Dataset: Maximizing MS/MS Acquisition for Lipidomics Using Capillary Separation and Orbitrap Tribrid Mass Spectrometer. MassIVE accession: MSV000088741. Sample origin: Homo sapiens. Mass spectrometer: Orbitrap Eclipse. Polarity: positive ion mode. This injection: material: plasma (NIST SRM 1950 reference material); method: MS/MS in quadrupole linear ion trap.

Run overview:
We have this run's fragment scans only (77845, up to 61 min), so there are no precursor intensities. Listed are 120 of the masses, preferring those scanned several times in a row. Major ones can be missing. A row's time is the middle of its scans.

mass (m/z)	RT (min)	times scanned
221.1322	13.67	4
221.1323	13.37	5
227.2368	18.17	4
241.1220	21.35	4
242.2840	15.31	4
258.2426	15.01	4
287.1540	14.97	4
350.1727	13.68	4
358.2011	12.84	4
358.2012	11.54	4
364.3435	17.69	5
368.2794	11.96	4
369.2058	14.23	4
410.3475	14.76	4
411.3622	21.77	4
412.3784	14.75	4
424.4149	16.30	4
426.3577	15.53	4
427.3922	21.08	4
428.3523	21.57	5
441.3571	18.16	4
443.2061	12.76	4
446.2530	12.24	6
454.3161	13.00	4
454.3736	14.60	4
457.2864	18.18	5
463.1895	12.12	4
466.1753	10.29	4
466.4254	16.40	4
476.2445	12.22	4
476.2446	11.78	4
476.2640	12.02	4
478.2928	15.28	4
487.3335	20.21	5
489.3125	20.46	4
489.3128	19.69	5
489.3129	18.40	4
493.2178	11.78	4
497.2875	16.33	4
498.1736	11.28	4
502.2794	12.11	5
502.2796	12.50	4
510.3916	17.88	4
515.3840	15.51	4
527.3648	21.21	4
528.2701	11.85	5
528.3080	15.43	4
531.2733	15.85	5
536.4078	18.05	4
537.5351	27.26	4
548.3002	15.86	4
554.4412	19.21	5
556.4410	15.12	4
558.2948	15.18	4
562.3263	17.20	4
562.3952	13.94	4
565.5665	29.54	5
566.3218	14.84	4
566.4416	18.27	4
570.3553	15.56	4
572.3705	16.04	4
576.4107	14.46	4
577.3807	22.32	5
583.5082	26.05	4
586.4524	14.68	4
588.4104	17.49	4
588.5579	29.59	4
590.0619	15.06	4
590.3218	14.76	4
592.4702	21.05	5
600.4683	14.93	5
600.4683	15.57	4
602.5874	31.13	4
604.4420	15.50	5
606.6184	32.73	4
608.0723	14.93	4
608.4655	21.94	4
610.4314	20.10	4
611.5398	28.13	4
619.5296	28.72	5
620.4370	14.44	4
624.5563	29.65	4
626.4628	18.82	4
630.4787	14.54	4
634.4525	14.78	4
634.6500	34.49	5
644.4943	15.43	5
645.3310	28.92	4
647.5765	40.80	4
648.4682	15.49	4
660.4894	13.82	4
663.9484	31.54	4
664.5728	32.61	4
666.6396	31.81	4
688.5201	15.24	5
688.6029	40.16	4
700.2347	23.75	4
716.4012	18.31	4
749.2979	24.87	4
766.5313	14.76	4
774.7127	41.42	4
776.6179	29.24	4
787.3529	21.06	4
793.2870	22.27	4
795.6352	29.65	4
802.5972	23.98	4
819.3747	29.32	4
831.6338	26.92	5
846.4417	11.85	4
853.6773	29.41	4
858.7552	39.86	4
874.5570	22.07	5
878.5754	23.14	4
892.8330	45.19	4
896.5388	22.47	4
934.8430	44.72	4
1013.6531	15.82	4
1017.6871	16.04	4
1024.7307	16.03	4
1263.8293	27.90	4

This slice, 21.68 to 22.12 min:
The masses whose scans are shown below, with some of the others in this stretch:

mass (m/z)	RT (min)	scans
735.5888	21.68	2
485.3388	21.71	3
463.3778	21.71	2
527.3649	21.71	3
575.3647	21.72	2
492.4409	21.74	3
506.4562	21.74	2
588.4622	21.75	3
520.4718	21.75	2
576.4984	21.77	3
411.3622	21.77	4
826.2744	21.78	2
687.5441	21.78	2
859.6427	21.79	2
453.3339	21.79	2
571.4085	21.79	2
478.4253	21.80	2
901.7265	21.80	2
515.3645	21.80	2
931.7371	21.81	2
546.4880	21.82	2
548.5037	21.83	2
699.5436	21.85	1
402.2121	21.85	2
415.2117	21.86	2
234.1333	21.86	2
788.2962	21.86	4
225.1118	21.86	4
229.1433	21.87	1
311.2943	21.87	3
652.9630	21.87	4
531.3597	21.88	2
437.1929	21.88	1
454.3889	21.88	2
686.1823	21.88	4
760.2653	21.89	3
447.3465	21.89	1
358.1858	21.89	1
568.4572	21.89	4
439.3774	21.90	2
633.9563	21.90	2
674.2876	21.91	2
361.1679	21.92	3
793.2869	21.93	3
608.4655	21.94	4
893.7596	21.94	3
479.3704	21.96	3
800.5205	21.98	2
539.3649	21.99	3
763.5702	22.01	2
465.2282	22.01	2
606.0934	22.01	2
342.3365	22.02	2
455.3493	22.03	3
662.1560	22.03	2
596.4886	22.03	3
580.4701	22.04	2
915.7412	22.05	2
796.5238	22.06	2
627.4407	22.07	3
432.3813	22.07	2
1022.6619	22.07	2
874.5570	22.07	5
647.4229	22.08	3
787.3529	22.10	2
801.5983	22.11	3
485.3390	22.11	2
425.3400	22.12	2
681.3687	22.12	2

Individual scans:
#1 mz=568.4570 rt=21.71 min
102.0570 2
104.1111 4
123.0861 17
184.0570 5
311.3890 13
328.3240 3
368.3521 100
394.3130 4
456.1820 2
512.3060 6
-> C33H62NO6+; most likely C33H61NO6 as [M+H]+. No structure assigned. Confidence 0.91. Likely class: Fatty Acyls. A better scan would help confirm this.
Annotated peaks:
368.3521 = C23H46NO2+
Candidates for C33H61NO6 [M+H]+, with the chance of each:
CCCCCCCCCCCCCCCCCC(=O)OCCN1C(C)(C)CC(OC(=O)CCC(=O)O)CC1(C)C (in silico): 20%
not listed: 80%

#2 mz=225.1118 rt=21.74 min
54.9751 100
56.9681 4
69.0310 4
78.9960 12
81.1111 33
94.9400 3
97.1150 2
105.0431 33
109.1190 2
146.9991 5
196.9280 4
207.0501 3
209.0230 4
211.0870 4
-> The ion is C12H17O4+. A better scan would help confirm this.

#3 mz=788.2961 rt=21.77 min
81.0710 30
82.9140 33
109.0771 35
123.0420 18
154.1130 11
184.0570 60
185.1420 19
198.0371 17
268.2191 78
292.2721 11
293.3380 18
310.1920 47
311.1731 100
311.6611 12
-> Unknown.

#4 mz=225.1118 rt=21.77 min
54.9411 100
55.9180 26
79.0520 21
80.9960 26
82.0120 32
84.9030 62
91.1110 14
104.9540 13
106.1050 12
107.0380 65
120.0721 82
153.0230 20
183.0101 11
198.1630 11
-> The ion is C12H17O4+. A better scan would help confirm this. Much of the strong signal is not assigned to this ion.

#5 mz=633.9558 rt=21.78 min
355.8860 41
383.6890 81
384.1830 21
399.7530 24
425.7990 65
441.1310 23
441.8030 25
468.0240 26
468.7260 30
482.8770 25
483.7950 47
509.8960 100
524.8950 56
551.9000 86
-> Reads as inorganic or metal-containing ion. Confidence 0.65.

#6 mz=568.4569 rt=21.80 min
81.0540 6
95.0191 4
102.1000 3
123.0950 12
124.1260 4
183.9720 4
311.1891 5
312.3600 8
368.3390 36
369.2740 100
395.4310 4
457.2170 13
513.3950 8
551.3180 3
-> The ion is C33H62NO6+. A better scan would help confirm this. Much of the strong signal is not assigned to this ion.

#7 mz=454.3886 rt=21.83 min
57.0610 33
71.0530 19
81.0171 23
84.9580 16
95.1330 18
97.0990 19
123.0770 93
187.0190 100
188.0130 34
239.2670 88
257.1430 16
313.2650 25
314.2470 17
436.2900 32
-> The ion is C27H52NO4+. A better scan would help confirm this.

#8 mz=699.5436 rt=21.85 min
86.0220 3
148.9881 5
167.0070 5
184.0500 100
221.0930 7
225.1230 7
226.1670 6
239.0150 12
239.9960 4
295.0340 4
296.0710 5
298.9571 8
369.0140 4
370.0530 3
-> Ion formula probably C39H76N2O6P+. A better scan would help confirm this.

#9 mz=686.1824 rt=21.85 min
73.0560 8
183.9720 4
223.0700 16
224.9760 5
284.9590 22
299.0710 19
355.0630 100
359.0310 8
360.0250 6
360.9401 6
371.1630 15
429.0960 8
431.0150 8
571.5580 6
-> Reads as siloxane background ion. A better scan would help confirm this. Confidence 0.93.

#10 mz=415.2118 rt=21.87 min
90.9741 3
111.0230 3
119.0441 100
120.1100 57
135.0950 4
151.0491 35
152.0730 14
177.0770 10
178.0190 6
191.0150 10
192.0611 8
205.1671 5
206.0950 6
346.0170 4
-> Ion formula probably C24H31O6+. A better scan would help confirm this. Much of the strong signal is not assigned to this ion.

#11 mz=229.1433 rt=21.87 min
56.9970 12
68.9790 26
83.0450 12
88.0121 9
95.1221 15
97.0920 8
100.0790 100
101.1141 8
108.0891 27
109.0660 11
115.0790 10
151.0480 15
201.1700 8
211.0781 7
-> Not annotated.

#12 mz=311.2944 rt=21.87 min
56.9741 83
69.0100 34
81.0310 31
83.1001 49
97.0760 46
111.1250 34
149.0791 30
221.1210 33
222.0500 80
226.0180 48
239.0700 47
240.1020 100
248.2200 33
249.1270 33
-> Ion formula probably C20H39O2+. Much of the strong signal is not assigned to this ion.

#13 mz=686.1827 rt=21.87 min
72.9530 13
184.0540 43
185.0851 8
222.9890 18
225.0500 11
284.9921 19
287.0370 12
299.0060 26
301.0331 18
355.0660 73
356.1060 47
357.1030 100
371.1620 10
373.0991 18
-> Reads as siloxane background ion. A better scan would help confirm this. Confidence 0.93.

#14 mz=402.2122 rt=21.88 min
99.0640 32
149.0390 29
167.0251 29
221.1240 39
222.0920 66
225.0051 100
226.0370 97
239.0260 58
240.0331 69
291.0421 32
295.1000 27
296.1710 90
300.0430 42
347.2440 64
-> Reads as siloxane background ion. A better scan would help confirm this. Confidence 0.93.

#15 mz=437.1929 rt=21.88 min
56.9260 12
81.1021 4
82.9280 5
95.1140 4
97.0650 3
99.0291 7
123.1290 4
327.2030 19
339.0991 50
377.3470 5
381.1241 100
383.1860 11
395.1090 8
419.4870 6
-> Ion formula probably C24H30NaO6+. Another ion of the same compound would help confirm this.

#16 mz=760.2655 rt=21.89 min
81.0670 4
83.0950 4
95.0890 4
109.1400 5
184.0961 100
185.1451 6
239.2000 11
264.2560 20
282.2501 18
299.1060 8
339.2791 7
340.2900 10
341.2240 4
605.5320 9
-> Ion formula probably C33H46NO19+. A better scan would help confirm this. Confidence 0.83.
Annotated peaks:
299.1060 = C21H15O2+
239.2000 = C15H27O2+
184.0961 = C9H14NO3+

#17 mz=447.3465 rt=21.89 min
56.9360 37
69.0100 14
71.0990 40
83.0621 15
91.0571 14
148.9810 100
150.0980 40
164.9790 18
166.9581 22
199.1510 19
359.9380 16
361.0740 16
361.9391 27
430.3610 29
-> Ion formula probably C28H47O4+. Much of the strong signal is not assigned to this ion.

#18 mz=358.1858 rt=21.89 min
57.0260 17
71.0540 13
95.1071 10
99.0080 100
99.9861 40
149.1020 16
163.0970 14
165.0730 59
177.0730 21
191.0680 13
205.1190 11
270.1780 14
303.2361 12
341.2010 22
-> Ion formula probably C17H28NO7+. Much of the strong signal is not assigned to this ion.

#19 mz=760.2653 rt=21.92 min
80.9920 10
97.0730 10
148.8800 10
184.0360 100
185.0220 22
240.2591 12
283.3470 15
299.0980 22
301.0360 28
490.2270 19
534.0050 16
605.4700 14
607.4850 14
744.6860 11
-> Ion formula probably C33H46NO19+. Confidence 0.85.
Annotated peaks:
490.2270 = C22H36NO11+
299.0980 = C13H17NO7+•
184.0360 = C8H8O5+•

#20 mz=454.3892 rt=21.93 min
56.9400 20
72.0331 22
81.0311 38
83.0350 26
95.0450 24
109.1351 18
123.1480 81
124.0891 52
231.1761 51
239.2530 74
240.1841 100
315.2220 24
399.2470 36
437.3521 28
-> The ion is C27H52NO4+. A better scan would help confirm this. Much of the strong signal is not assigned to this ion.

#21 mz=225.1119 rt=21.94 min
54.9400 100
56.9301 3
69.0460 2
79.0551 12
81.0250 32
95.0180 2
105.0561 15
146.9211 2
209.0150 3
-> The ion is C12H17O4+. A better scan would help confirm this.

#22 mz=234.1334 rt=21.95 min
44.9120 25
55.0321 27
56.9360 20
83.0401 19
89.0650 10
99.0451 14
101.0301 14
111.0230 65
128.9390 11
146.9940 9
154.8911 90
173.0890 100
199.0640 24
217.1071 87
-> Ion formula probably C10H20NO5+. Much of the strong signal is not assigned to this ion.

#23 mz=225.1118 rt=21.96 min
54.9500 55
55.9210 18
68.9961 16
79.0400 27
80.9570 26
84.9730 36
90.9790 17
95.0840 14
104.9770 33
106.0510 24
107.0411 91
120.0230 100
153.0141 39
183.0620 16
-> The ion is C12H17O4+. A better scan would help confirm this. Much of the strong signal is not assigned to this ion.

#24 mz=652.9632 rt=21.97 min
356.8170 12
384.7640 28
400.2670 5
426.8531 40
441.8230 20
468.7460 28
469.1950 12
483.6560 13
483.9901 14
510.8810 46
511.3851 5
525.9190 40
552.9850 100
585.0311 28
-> Reads as inorganic or metal-containing ion. Confidence 0.65.

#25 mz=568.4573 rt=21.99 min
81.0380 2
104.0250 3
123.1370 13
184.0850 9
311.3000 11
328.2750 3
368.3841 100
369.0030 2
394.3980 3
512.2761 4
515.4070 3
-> Ion formula probably C33H62NO6+. A better scan would help confirm this.

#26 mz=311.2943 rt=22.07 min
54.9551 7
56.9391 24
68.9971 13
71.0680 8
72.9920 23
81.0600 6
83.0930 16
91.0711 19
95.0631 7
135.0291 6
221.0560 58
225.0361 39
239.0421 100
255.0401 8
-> Ion formula probably C20H39O2+. Much of the strong signal is not assigned to this ion.

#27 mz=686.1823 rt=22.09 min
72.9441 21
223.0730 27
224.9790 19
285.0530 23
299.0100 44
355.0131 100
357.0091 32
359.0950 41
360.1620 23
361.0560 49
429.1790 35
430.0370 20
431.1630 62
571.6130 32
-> Reads as siloxane background ion. A better scan would help confirm this. Confidence 0.93.

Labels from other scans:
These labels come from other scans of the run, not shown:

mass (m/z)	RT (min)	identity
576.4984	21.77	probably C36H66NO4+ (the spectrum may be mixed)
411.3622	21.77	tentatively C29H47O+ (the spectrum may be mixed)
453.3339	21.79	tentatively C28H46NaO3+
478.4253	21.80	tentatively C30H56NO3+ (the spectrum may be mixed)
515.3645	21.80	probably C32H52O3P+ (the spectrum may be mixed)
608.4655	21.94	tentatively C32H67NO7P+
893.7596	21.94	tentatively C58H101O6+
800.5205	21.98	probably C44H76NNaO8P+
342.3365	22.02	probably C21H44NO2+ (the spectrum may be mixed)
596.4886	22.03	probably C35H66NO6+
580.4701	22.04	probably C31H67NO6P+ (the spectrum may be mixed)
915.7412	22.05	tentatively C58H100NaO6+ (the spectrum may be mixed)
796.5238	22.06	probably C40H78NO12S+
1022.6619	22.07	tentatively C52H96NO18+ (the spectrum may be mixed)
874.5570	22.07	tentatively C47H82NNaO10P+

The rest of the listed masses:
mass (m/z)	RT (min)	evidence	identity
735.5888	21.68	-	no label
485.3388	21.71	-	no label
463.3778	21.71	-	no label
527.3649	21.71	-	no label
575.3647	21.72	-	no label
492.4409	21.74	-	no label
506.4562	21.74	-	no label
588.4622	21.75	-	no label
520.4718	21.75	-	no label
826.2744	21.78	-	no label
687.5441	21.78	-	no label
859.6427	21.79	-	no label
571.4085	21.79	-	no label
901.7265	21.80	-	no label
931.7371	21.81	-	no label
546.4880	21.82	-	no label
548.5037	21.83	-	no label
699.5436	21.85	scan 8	tentatively C39H76N2O6P+
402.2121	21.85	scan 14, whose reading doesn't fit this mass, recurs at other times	no label (perhaps background, or a peak's tail)
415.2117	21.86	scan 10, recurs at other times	tentatively C24H31O6+ (the spectrum may be mixed) (perhaps background, or a peak's tail)
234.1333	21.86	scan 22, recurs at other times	tentatively C10H20NO5+ (the spectrum may be mixed) (perhaps background, or a peak's tail)
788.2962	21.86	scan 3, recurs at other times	no label (perhaps background, or a peak's tail)
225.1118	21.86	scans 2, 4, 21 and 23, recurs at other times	probably C12H17O4+ (perhaps background, or a peak's tail)
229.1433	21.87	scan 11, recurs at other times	no label (perhaps background, or a peak's tail)
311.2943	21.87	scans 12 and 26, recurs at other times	tentatively C20H39O2+ (the spectrum may be mixed) (perhaps background, or a peak's tail)
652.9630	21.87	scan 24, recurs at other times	probably an inorganic or metal-containing ion (perhaps background, or a peak's tail)
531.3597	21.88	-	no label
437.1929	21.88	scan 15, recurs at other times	tentatively C24H30NaO6+ (perhaps background, or a peak's tail)
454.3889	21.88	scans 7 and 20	probably C27H52NO4+
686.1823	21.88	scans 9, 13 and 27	probably a siloxane background ion
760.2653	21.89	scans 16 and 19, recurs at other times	tentatively C33H46NO19+ (perhaps background, or a peak's tail)
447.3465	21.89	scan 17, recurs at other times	tentatively C28H47O4+ (the spectrum may be mixed) (perhaps background, or a peak's tail)
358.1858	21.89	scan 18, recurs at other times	tentatively C17H28NO7+ (the spectrum may be mixed) (perhaps background, or a peak's tail)
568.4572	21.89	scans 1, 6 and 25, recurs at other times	probably C33H61NO6 [M+H]+ (perhaps background, or a peak's tail)
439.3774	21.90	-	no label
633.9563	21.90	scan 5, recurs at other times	probably an inorganic or metal-containing ion (perhaps background, or a peak's tail)
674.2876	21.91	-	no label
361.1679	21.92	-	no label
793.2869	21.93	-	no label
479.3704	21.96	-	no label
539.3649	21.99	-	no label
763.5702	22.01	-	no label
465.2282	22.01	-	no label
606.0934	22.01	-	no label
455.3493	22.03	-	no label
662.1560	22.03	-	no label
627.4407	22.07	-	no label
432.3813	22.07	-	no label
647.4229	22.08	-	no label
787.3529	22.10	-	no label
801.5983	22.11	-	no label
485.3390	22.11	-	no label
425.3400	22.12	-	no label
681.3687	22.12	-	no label